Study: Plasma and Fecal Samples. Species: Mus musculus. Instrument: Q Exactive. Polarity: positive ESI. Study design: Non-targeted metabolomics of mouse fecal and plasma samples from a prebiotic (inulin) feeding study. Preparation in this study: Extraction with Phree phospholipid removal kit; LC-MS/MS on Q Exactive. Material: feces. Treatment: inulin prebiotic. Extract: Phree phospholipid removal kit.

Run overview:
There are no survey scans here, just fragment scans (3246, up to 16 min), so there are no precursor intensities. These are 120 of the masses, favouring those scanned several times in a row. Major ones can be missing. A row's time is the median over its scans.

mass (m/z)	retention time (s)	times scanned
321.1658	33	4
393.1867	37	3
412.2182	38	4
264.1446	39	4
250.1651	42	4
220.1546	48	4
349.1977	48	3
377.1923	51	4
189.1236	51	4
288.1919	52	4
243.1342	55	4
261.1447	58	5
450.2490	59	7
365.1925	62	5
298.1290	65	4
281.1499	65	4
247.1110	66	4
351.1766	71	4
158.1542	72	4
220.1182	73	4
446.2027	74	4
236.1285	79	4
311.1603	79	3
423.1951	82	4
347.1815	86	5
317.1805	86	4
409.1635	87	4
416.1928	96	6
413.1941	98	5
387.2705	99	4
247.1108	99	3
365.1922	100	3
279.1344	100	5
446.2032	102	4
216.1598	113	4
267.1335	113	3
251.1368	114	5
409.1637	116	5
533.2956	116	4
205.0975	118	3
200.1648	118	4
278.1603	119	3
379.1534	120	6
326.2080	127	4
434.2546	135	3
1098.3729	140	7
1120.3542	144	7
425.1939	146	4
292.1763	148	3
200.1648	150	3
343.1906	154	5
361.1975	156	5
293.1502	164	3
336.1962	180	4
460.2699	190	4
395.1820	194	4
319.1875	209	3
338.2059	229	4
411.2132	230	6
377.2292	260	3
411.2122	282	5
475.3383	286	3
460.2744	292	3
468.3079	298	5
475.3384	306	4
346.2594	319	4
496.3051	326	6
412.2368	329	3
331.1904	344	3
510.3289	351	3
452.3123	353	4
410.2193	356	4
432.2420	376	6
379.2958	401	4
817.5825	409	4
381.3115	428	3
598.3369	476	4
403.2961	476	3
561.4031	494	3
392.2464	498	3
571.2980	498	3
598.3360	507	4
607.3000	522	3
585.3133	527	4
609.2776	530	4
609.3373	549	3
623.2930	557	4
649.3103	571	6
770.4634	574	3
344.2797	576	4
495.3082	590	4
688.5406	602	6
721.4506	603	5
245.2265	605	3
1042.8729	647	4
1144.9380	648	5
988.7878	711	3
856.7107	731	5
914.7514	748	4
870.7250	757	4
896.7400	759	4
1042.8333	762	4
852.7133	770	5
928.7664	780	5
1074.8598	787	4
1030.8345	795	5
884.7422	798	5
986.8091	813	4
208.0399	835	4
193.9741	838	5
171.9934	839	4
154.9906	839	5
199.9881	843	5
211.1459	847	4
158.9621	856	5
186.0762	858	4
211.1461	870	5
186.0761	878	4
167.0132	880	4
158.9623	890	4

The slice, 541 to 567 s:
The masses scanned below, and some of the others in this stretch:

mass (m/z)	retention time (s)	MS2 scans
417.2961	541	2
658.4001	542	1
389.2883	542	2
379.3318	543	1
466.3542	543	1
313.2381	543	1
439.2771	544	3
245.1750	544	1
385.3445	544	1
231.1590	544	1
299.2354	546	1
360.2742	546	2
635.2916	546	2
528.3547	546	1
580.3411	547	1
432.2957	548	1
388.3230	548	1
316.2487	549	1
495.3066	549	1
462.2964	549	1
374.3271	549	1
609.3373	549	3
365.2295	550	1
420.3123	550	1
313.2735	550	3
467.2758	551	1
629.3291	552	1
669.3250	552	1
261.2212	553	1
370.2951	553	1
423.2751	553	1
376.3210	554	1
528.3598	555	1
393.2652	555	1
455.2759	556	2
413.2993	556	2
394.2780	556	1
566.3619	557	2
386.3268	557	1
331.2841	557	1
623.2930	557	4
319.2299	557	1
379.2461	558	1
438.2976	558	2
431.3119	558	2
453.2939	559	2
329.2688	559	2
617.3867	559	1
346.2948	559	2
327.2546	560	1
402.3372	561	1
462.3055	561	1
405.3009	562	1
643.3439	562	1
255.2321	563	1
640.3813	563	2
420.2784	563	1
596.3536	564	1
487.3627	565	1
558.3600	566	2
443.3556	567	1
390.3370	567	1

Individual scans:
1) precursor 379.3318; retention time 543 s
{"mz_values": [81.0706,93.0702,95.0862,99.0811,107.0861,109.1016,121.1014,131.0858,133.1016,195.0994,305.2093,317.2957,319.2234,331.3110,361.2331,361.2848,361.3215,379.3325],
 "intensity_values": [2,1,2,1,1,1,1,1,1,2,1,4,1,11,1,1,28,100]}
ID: Ion formula C23H43N2O2+; adduct and structure open.
Peaks:
  81.0706 = C6H9+
  95.0862 = C7H11+
  317.2957 = C21H37N2+ (C2H6O2 lost)
  331.3110 = C22H39N2+ (CH4O2 lost)
  361.3215 = C23H41N2O+ (H2O lost)
  379.3325 = precursor

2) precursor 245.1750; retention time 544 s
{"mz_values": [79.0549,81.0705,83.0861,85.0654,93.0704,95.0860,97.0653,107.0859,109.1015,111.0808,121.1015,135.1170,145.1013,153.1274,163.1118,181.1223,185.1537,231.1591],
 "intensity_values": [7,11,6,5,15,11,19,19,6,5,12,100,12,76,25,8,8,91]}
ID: Ion C13H25O4+, likely [M+H]+ of C13H24O4; structure open. Class: Fatty Acyls.
Ranked candidates for C13H24O4 [M+H]+:
  Dimethyl undecanedioate, COC(=O)CCCCCCCCCC(=O)OC (0.14)
  12-methoxy-12-oxododecanoic acid, COC(=O)CCCCCCCCCCC(=O)O (0.04)
  other (0.82)
Peaks:
  79.0549 = C6H7+
  81.0705 = C6H9+ (C7H16O4 lost)
  83.0861 = C6H11+ (C7H14O4 lost)
  85.0654 = C5H9O+ (C8H16O3 lost)
  93.0704 = C7H9+
  95.0860 = C7H11+ (C6H14O4 lost)
  97.0653 = C6H9O+ (C7H16O3 lost)
  107.0859 = C8H11+
  109.1015 = C8H13+ (C5H12O4 lost)
  111.0808 = C7H11O+ (C6H14O3 lost)
  121.1015 = C9H13+
  135.1170 = C10H15+
  145.1013 = C11H13+
  153.1274 = C10H17O+ (C3H8O3 lost)
  163.1118 = C11H15O+
  181.1223 = C11H17O2+
  185.1537 = C11H21O2+ (C2H4O2 lost)
  231.1591 = C12H23O4+ (CH2 lost)

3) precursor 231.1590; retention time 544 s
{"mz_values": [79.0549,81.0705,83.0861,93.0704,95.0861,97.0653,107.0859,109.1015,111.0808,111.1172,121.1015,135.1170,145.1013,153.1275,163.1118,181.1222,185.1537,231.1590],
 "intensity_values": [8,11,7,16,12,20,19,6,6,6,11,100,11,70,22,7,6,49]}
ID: Ion formula C12H23O4+; adduct and structure open.
Peaks:
  79.0549 = C6H7+
  81.0705 = C6H9+ (C6H14O4 lost)
  83.0861 = C6H11+ (C6H12O4 lost)
  93.0704 = C7H9+
  95.0861 = C7H11+ (C5H12O4 lost)
  97.0653 = C6H9O+ (C6H14O3 lost)
  107.0859 = C8H11+
  109.1015 = C8H13+ (C4H10O4 lost)
  111.0808 = C7H11O+ (C5H12O3 lost)
  111.1172 = C8H15+ (C4H8O4 lost)
  121.1015 = C9H13+
  135.1170 = C10H15+
  145.1013 = C11H13+
  153.1275 = C10H17O+ (C2H6O3 lost)
  163.1118 = C11H15O+
  181.1222 = C11H17O2+
  185.1537 = C11H21O2+ (CH2O2 lost)
  231.1590 = precursor

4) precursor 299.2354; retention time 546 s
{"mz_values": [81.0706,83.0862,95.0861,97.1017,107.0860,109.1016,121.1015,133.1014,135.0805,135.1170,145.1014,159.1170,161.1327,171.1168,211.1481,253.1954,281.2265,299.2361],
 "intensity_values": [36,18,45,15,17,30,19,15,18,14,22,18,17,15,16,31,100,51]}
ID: Ion formula C21H31O+; adduct and structure open. Class: Steroids and steroid derivatives.
Peaks:
  81.0706 = C6H9+
  83.0862 = C6H11+
  95.0861 = C7H11+
  97.1017 = C7H13+
  107.0860 = C8H11+ (C13H20O lost)
  109.1016 = C8H13+ (C13H18O lost)
  121.1015 = C9H13+ (C12H18O lost)
  133.1014 = C10H13+ (C11H18O lost)
  135.0805 = C9H11O+ (C12H20 lost)
  135.1170 = C10H15+ (C11H16O lost)
  145.1014 = C11H13+ (C10H18O lost)
  159.1170 = C12H15+ (C9H16O lost)
  161.1327 = C12H17+ (C9H14O lost)
  171.1168 = C13H15+ (C8H16O lost)
  211.1481 = C16H19+ (C5H12O lost)
  253.1954 = C19H25+ (C2H6O lost)
  281.2265 = C21H29+ (H2O lost)
  299.2361 = precursor

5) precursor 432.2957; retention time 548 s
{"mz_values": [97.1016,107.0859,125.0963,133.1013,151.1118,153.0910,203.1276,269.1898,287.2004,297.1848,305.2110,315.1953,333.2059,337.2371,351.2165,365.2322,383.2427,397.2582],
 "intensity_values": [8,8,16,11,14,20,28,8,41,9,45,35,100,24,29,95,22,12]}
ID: Ion C22H42NO7+, likely [M+NH4]+ of C22H38O7; structure open.
Peaks:
  97.1016 = C7H13+
  107.0859 = C8H11+
  125.0963 = C8H13O+
  133.1013 = C10H13+
  151.1118 = C10H15O+
  153.0910 = C9H13O2+
  203.1276 = C10H19O4+
  269.1898 = C19H25O+
  287.2004 = C19H27O2+
  305.2110 = C19H29O3+
  315.1953 = C20H27O3+
  333.2059 = C20H29O4+
  337.2371 = C20H33O4+
  351.2165 = C20H31O5+
  365.2322 = C21H33O5+
  383.2427 = C21H35O6+
  397.2582 = C22H37O6+ (H2O + NH3 lost)

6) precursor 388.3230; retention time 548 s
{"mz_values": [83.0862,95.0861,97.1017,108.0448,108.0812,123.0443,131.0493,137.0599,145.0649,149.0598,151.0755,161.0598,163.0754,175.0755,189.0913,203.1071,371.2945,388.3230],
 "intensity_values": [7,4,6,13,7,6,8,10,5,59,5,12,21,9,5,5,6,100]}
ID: Ion formula C25H42NO2+; adduct and structure open.
Peaks:
  83.0862 = C6H11+
  95.0861 = C7H11+
  97.1017 = C7H13+
  108.0448 = C6H6NO+
  108.0812 = C7H10N+
  123.0443 = C7H7O2+
  131.0493 = C9H7O+
  137.0599 = C8H9O2+
  145.0649 = C10H9O+
  149.0598 = C9H9O2+
  151.0755 = C9H11O2+
  161.0598 = C10H9O2+
  163.0754 = C10H11O2+
  175.0755 = C11H11O2+
  189.0913 = C12H13O2+ (C13H29N lost)
  203.1071 = C13H15O2+ (C12H27N lost)
  371.2945 = C25H39O2+ (NH3 lost)
  388.3230 = precursor

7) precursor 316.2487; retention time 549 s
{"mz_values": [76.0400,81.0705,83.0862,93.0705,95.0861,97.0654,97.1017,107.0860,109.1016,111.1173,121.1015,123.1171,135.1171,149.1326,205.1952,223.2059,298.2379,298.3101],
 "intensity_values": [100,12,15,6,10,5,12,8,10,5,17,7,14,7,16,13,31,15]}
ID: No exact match. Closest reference: 3-hydroxytetradecanoyl glycine, CCCCCCCCCCCC(O)CC(=O)NCC(=O)O ([M+H]+ 302.2326), shifted by +14.0157 (+CH2). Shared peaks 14, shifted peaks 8. So [M+H]+ of C17H33NO4. Probably one more CH2 (methylated form or homolog); the site is not known.
Peaks:
  76.0400 = C2H6NO2+
  81.0705 = C6H9+
  83.0862 = C6H11+
  93.0705 = C7H9+
  95.0861 = C7H11+
  97.0654 = C6H9O+
  97.1017 = C7H13+
  107.0860 = C8H11+
  109.1016 = C8H13+
  111.1173 = C8H15+
  121.1015 = C9H13+
  123.1171 = C9H15+ (C8H19NO4 lost)
  135.1171 = C10H15+
  149.1326 = C11H17+
  205.1952 = C15H25+
  223.2059 = C15H27O+ (C2H7NO3 lost)
  298.2379 = C17H32NO3+ (H2O lost)

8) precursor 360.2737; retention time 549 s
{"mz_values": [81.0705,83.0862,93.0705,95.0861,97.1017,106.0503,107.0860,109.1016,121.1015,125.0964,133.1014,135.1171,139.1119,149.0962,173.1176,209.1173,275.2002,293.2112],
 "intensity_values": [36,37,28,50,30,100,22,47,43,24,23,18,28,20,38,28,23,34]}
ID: Ion C19H38NO5+, likely [M+H]+ of C19H37NO5; structure open.
Peaks:
  81.0705 = C6H9+
  83.0862 = C6H11+
  93.0705 = C7H9+
  95.0861 = C7H11+
  97.1017 = C7H13+
  106.0503 = C3H8NO3+
  107.0860 = C8H11+
  109.1016 = C8H13+
  121.1015 = C9H13+
  125.0964 = C8H13O+
  133.1014 = C10H13+
  135.1171 = C10H15+
  139.1119 = C9H15O+
  149.0962 = C10H13O+
  173.1176 = C9H17O3+ (C10H21NO2 lost)
  275.2002 = C18H27O2+
  293.2112 = C18H29O3+

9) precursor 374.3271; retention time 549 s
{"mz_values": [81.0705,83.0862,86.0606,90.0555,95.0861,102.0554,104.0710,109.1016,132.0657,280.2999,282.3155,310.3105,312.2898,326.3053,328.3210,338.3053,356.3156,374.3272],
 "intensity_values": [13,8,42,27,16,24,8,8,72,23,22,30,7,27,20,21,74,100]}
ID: Ion C21H44NO4+, likely [M+H]+ of C21H43NO4; structure open. Class: Carboxylic acids and derivatives.
Ranked candidates for C21H43NO4 [M+H]+:
  CCCCCCCCCCCCCCCC(O)C(CO)NC(C)C(=O)O (in silico) (0.20)
  other (0.80)
Peaks:
  81.0705 = C6H9+
  83.0862 = C6H11+
  86.0606 = C4H8NO+
  90.0555 = C3H8NO2+
  95.0861 = C7H11+
  102.0554 = C4H8NO2+
  104.0710 = C4H10NO2+
  109.1016 = C8H13+
  132.0657 = C5H10NO3+
  280.2999 = C19H38N+ (C2H6O4 lost)
  282.3155 = C19H40N+ (C2H4O4 lost)
  310.3105 = C20H40NO+ (CH2O2 + H2O lost)
  312.2898 = C19H38NO2+ (C2H6O2 lost)
  326.3053 = C20H40NO2+ (CH4O2 lost)
  328.3210 = C20H42NO2+ (CH2O2 lost)
  338.3053 = C21H40NO2+ (2 H2O lost)
  356.3156 = C21H42NO3+ (H2O lost)
  374.3272 = precursor

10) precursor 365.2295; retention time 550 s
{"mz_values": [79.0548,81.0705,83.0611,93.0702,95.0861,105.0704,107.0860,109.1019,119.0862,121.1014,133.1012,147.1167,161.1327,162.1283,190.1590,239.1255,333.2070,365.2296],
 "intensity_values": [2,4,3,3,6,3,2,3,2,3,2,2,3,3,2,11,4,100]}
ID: Ion formula C19H34NaO5+; adduct and structure open. This ion alone may not settle the call.
Peaks:
  79.0548 = C6H7+
  81.0705 = C6H9+
  93.0702 = C7H9+
  95.0861 = C7H11+
  105.0704 = C8H9+
  107.0860 = C8H11+
  109.1019 = C8H13+
  119.0862 = C9H11+
  121.1014 = C9H13+
  133.1012 = C10H13+
  147.1167 = C11H15+
  161.1327 = C12H17+
  239.1255 = C11H20NaO4+ (C8H14O lost)
  365.2296 = precursor

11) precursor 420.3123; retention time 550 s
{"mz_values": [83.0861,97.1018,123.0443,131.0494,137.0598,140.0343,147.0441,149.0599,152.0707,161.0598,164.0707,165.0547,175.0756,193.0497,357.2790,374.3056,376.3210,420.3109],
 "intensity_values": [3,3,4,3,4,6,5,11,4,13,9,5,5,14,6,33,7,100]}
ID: Ion C25H42NO4+, likely [M+H]+ of C25H41NO4; structure open.
Ranked candidates for C25H41NO4 [M+H]+:
  CCCCCCCCCCCCCCCC1NC(C(=O)O)Cc2cc(O)c(O)cc21 (in silico) (0.16)
  other (0.84)
Peaks:
  83.0861 = C6H11+
  97.1018 = C7H13+
  123.0443 = C7H7O2+
  131.0494 = C9H7O+
  137.0598 = C8H9O2+
  140.0343 = C6H6NO3+
  147.0441 = C9H7O2+
  149.0599 = C9H9O2+
  152.0707 = C8H10NO2+
  161.0598 = C10H9O2+
  164.0707 = C9H10NO2+
  165.0547 = C9H9O3+
  175.0756 = C11H11O2+
  193.0497 = C10H9O4+
  357.2790 = C24H37O2+ (CH5NO2 lost)
  374.3056 = C24H40NO2+ (CH2O2 lost)
  376.3210 = C24H42NO2+ (CO2 lost)
  420.3109 = precursor

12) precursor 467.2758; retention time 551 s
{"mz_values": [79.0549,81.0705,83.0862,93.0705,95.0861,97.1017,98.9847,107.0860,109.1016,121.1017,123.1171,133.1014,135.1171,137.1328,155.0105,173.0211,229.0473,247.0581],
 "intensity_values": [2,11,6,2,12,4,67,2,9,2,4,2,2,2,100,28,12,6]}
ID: Ion formula C22H44O8P+; adduct and structure open. Class: Glycerophospholipids.
Peaks:
  81.0705 = C6H9+
  83.0862 = C6H11+
  95.0861 = C7H11+
  97.1017 = C7H13+
  98.9847 = H4O4P+
  109.1016 = C8H13+
  155.0105 = C3H8O5P+
  173.0211 = C3H10O6P+
  229.0473 = C6H14O7P+
  247.0581 = C6H16O8P+

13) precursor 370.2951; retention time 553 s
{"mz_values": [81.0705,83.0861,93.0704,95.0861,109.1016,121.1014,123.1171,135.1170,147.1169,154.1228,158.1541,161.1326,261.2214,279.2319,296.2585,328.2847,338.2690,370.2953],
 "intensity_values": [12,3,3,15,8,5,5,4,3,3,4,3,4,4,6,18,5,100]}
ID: Ion formula C21H40NO4+; adduct and structure open.
Peaks:
  81.0705 = C6H9+
  83.0861 = C6H11+
  93.0704 = C7H9+
  95.0861 = C7H11+
  109.1016 = C8H13+
  121.1014 = C9H13+
  123.1171 = C9H15+
  135.1170 = C10H15+
  147.1169 = C11H15+
  154.1228 = C9H16NO+
  158.1541 = C9H20NO+
  161.1326 = C12H17+
  261.2214 = C18H29O+
  279.2319 = C18H31O2+ (C3H9NO2 lost)
  296.2585 = C18H34NO2+ (C3H6O2 lost)
  328.2847 = C19H38NO3+ (C2H2O lost)
  338.2690 = C20H36NO3+ (CH4O lost)
  370.2953 = precursor

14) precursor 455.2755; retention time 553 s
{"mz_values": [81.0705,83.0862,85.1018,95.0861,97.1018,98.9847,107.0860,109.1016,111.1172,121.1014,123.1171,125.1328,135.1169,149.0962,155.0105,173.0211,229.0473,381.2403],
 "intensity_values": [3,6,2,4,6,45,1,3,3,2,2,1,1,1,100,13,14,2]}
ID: A weak lead: LPG O-15:1, C21H43O8P, [M+H]+.
Peaks:
  83.0862 = C6H11+
  97.1018 = C7H13+
  98.9847 = H4O4P+
  155.0105 = C3H8O5P+
  173.0211 = C3H10O6P+
  229.0473 = C6H14O7P+

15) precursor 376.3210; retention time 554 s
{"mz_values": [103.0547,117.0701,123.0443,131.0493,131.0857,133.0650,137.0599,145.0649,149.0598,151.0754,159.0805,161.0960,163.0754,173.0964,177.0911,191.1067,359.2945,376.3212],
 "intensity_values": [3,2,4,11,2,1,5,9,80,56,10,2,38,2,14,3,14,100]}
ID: Ion formula C24H42NO2+; adduct and structure open. Class: Carboxylic acids and derivatives.
Peaks:
  123.0443 = C7H7O2+
  131.0493 = C9H7O+
  137.0599 = C8H9O2+
  145.0649 = C10H9O+
  149.0598 = C9H9O2+
  151.0754 = C9H11O2+
  159.0805 = C11H11O+
  163.0754 = C10H11O2+
  177.0911 = C11H13O2+ (C13H29N lost)
  359.2945 = C24H39O2+ (NH3 lost)
  376.3212 = precursor

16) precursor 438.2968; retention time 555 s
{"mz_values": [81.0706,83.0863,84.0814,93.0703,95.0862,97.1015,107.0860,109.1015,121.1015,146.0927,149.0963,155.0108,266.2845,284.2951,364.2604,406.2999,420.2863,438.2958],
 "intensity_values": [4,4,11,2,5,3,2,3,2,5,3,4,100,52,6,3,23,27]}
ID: C21H44NO6P, seen as [M+H]+: LPE O-16:1. Double-bond position and branching are not determined. (ether lysophosphatidylethanolamine).
Peaks:
  81.0706 = C6H9+
  83.0863 = C6H11+
  84.0814 = C5H10N+
  95.0862 = C7H11+
  97.1015 = C7H13+
  155.0108 = C3H8O5P+
  266.2845 = C18H36N+ (C3H9O6P lost)
  284.2951 = C18H38NO+ (C3H7O5P lost)
  364.2604 = C18H39NO4P+ (C3H6O2 lost)
  420.2863 = C21H43NO5P+ (H2O lost)
  438.2958 = precursor

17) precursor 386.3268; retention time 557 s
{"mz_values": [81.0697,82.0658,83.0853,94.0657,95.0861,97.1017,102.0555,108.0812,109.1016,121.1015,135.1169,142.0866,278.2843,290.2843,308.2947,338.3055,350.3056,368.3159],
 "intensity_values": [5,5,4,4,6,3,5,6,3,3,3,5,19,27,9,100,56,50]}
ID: Ion formula C22H44NO4+; adduct and structure open.
Peaks:
  81.0697 = C6H9+
  82.0658 = C5H8N+
  95.0861 = C7H11+
  102.0555 = C4H8NO2+
  108.0812 = C7H10N+
  142.0866 = C7H12NO2+
  278.2843 = C19H36N+ (C3H8O4 lost)
  290.2843 = C20H36N+
  308.2947 = C20H38NO+ (C2H6O3 lost)
  338.3055 = C21H40NO2+ (CH4O2 lost)
  350.3056 = C22H40NO2+ (2 H2O lost)
  368.3159 = C22H42NO3+ (H2O lost)

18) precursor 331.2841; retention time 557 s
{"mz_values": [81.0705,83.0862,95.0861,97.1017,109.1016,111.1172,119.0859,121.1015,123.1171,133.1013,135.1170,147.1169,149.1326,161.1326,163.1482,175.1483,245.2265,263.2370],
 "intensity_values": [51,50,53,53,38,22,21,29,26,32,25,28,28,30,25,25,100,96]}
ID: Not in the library, but it fragments like Neodihydroprotolichesterinic acid (CC1C(=O)OC(CCCCCCCCCC(C)(C)C)C1C(=O)O) offset by +4.0313 = +H4. 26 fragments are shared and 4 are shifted. That gives C19H38O4 ([M+H]+). The formula is firmer than the structure.
Peaks:
  81.0705 = C6H9+
  83.0862 = C6H11+
  95.0861 = C7H11+
  97.1017 = C7H13+
  109.1016 = C8H13+
  111.1172 = C8H15+
  119.0859 = C9H11+
  121.1015 = C9H13+
  123.1171 = C9H15+
  133.1013 = C10H13+
  135.1170 = C10H15+
  147.1169 = C11H15+
  161.1326 = C12H17+
  163.1482 = C12H19+
  175.1483 = C13H19+
  245.2265 = C18H29+
  263.2370 = C18H31O+

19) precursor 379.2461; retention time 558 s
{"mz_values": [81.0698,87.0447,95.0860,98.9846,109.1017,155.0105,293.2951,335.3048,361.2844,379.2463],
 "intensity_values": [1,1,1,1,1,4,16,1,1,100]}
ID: Fragments with one fitting formula: 95.0860 C7H11+, 87.0447 C4H7O2+, 81.0698 C6H9+.

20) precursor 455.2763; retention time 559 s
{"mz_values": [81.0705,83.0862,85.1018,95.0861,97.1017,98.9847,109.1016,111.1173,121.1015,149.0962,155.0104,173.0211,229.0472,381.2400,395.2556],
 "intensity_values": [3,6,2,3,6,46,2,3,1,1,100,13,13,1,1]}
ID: A weak lead: LPG O-15:1, C21H43O8P, [M+H]+.
Peaks:
  83.0862 = C6H11+
  97.1017 = C7H13+
  98.9847 = H4O4P+
  155.0104 = C3H8O5P+
  173.0211 = C3H10O6P+
  229.0472 = C6H14O7P+

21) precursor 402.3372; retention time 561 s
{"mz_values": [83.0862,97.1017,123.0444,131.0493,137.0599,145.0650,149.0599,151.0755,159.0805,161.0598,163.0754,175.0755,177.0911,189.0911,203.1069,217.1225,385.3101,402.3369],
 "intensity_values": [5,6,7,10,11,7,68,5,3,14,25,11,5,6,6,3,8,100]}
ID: Ion formula C26H44NO2+; adduct and structure open.
Peaks:
  83.0862 = C6H11+
  97.1017 = C7H13+
  123.0444 = C7H7O2+
  131.0493 = C9H7O+
  137.0599 = C8H9O2+
  145.0650 = C10H9O+
  149.0599 = C9H9O2+
  151.0755 = C9H11O2+
  159.0805 = C11H11O+
  161.0598 = C10H9O2+
  163.0754 = C10H11O2+
  175.0755 = C11H11O2+
  177.0911 = C11H13O2+
  189.0911 = C12H13O2+
  203.1069 = C13H15O2+ (C13H29N lost)
  385.3101 = C26H41O2+ (NH3 lost)
  402.3369 = precursor

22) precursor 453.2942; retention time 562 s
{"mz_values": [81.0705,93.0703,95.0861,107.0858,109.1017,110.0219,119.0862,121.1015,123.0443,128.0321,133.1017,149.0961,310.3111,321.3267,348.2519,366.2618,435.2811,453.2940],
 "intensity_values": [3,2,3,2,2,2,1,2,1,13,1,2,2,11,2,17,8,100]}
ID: Ion C22H42N2NaO6+, likely [M+Na]+ of C22H42N2O6; structure open. Class: Carboxylic acids and derivatives. This scan alone may not settle the call.
Peaks:
  81.0705 = C6H9+
  93.0703 = C7H9+
  95.0861 = C7H11+
  107.0858 = C8H11+
  109.1017 = C8H13+
  110.0219 = C3H5NNaO2+
  119.0862 = C9H11+
  121.1015 = C9H13+
  123.0443 = C7H7O2+
  128.0321 = C3H7NNaO3+
  133.1017 = C10H13+
  149.0961 = C10H13O+
  310.3111 = C20H40NO+ (C2H2NNaO5 lost)
  348.2519 = C19H35NNaO3+ (C3H7NO3 lost)
  366.2618 = C19H37NNaO4+ (C3H5NO2 lost)
  453.2940 = precursor

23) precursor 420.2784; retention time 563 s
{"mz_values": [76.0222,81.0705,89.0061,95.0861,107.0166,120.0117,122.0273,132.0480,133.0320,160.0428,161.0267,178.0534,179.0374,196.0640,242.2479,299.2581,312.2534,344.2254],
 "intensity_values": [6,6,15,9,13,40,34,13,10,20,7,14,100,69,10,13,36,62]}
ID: Ion C21H42NO5S+, likely [M+H]+ of C21H41NO5S; structure open. Class: Carboxylic acids and derivatives.
Ranked candidates for C21H41NO5S [M+H]+:
  CCCCCCCCCCCCCCC(=O)NC(CSCC(O)CO)C(=O)O (in silico) (0.23)
  other (0.77)
Peaks:
  76.0222 = C2H6NS+
  81.0705 = C6H9+
  89.0061 = C3H5OS+
  95.0861 = C7H11+
  107.0166 = C3H7O2S+
  120.0117 = C3H6NO2S+
  122.0273 = C3H8NO2S+
  132.0480 = C5H10NOS+
  133.0320 = C5H9O2S+
  160.0428 = C6H10NO2S+
  161.0267 = C6H9O3S+
  178.0534 = C6H12NO3S+
  179.0374 = C6H11O4S+
  196.0640 = C6H14NO4S+
  242.2479 = C15H32NO+ (C6H10O4S lost)
  299.2581 = C18H35O3+ (C3H7NO2S lost)
  312.2534 = C18H34NO3+ (C3H8O2S lost)
  344.2254 = C18H34NO3S+ (C3H8O2 lost)

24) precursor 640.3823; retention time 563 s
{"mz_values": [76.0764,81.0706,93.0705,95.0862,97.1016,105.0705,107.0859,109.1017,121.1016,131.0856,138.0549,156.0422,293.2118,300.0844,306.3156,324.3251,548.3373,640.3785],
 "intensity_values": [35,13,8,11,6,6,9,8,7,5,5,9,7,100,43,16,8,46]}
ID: Fragments with one fitting formula: 131.0856 C10H11+, 121.1016 C9H13+, 109.1017 C8H13+, 107.0859 C8H11+, 105.0705 C8H9+, 97.1016 C7H13+, 95.0862 C7H11+, 93.0705 C7H9+, 81.0706 C6H9+, 76.0764 C3H10NO+. Ranked ion formulas (unconfirmed): C35H55NNaO8+, score 0.13.

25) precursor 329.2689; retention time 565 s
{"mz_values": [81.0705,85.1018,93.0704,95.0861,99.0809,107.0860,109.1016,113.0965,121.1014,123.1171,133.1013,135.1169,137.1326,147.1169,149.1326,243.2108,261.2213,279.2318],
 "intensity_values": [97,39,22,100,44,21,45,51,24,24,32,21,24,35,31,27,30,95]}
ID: A weak lead: FA 18:1;O2 methyl ester, C19H36O4, [M+H]+.
Peaks:
  81.0705 = C6H9+
  85.1018 = C6H13+
  93.0704 = C7H9+
  95.0861 = C7H11+
  99.0809 = C6H11O+
  107.0860 = C8H11+
  109.1016 = C8H13+
  113.0965 = C7H13O+
  121.1014 = C9H13+
  123.1171 = C9H15+
  133.1013 = C10H13+
  135.1169 = C10H15+
  137.1326 = C10H17+ (C9H20O4 lost)
  147.1169 = C11H15+
  149.1326 = C11H17+
  243.2108 = C18H27+
  261.2213 = C18H29O+
  279.2318 = C18H31O2+

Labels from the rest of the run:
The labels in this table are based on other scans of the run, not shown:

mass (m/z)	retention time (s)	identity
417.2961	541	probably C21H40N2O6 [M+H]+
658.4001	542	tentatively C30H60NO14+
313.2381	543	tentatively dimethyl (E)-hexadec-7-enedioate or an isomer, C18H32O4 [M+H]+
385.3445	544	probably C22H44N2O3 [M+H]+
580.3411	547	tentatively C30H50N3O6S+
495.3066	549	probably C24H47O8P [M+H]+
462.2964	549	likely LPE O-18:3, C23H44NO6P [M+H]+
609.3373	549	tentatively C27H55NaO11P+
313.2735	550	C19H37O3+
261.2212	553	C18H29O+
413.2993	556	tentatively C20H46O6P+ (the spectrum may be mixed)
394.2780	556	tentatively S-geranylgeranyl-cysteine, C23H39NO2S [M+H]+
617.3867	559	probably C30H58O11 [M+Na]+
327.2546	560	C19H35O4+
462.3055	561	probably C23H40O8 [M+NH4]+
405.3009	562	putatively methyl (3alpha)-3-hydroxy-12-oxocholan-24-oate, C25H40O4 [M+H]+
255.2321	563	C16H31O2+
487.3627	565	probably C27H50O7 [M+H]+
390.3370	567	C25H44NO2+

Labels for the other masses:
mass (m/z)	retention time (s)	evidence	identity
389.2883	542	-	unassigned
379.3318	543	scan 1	C23H43N2O2+
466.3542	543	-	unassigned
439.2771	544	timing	probably [M+Na]+ of the molecule that gives 417.2961 (C21H40N2O6)
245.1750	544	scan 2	probably C13H24O4 [M+H]+
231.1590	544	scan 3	C12H23O4+
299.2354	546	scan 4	C21H31O+
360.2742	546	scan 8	probably C19H37NO5 [M+H]+
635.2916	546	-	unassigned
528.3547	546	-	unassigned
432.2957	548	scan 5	probably C22H38O7 [M+NH4]+
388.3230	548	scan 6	C25H42NO2+
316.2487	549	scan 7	probably C17H33NO4 [M+H]+
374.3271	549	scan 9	probably C21H43NO4 [M+H]+
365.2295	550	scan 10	probably C19H34NaO5+
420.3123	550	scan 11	probably C25H41NO4 [M+H]+
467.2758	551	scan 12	C22H44O8P+
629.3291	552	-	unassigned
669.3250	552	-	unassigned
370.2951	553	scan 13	C21H40NO4+
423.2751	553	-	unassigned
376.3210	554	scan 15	C24H42NO2+
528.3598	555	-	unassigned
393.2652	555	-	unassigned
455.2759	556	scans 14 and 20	tentatively LPG O-15:1, C21H43O8P [M+H]+
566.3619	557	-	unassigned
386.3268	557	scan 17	C22H44NO4+
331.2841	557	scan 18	probably C19H38O4 [M+H]+
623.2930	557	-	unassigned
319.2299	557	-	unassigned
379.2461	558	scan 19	unassigned
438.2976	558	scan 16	putatively LPE O-16:1, C21H44NO6P [M+H]+
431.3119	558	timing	probably [M+H]+ of the molecule that gives 453.2939 (C22H42N2O6)
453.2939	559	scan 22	probably C22H42N2O6 [M+Na]+
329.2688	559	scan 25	tentatively FA 18:1;O2 methyl ester, C19H36O4 [M+H]+
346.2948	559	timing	probably [M+NH4]+ of the molecule that gives 329.2688 (tentatively FA 18:1;O2 methyl ester)
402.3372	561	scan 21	C26H44NO2+
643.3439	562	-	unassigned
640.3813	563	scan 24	unassigned
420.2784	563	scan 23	probably C21H41NO5S [M+H]+
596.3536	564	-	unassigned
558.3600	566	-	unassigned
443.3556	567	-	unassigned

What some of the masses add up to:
- At 541 s, 2 masses probably come from one molecule, C21H40N2O6: 417.2961 [M+H]+ and 439.2771 [M+Na]+.
- At 559 s, 2 masses probably come from one molecule, C22H42N2O6: 453.2939 [M+Na]+ and 431.3119 [M+H]+.
- At 559 s, 2 masses probably come from one molecule, tentatively FA 18:1;O2 methyl ester (C19H36O4): 329.2688 [M+H]+ and 346.2948 [M+NH4]+.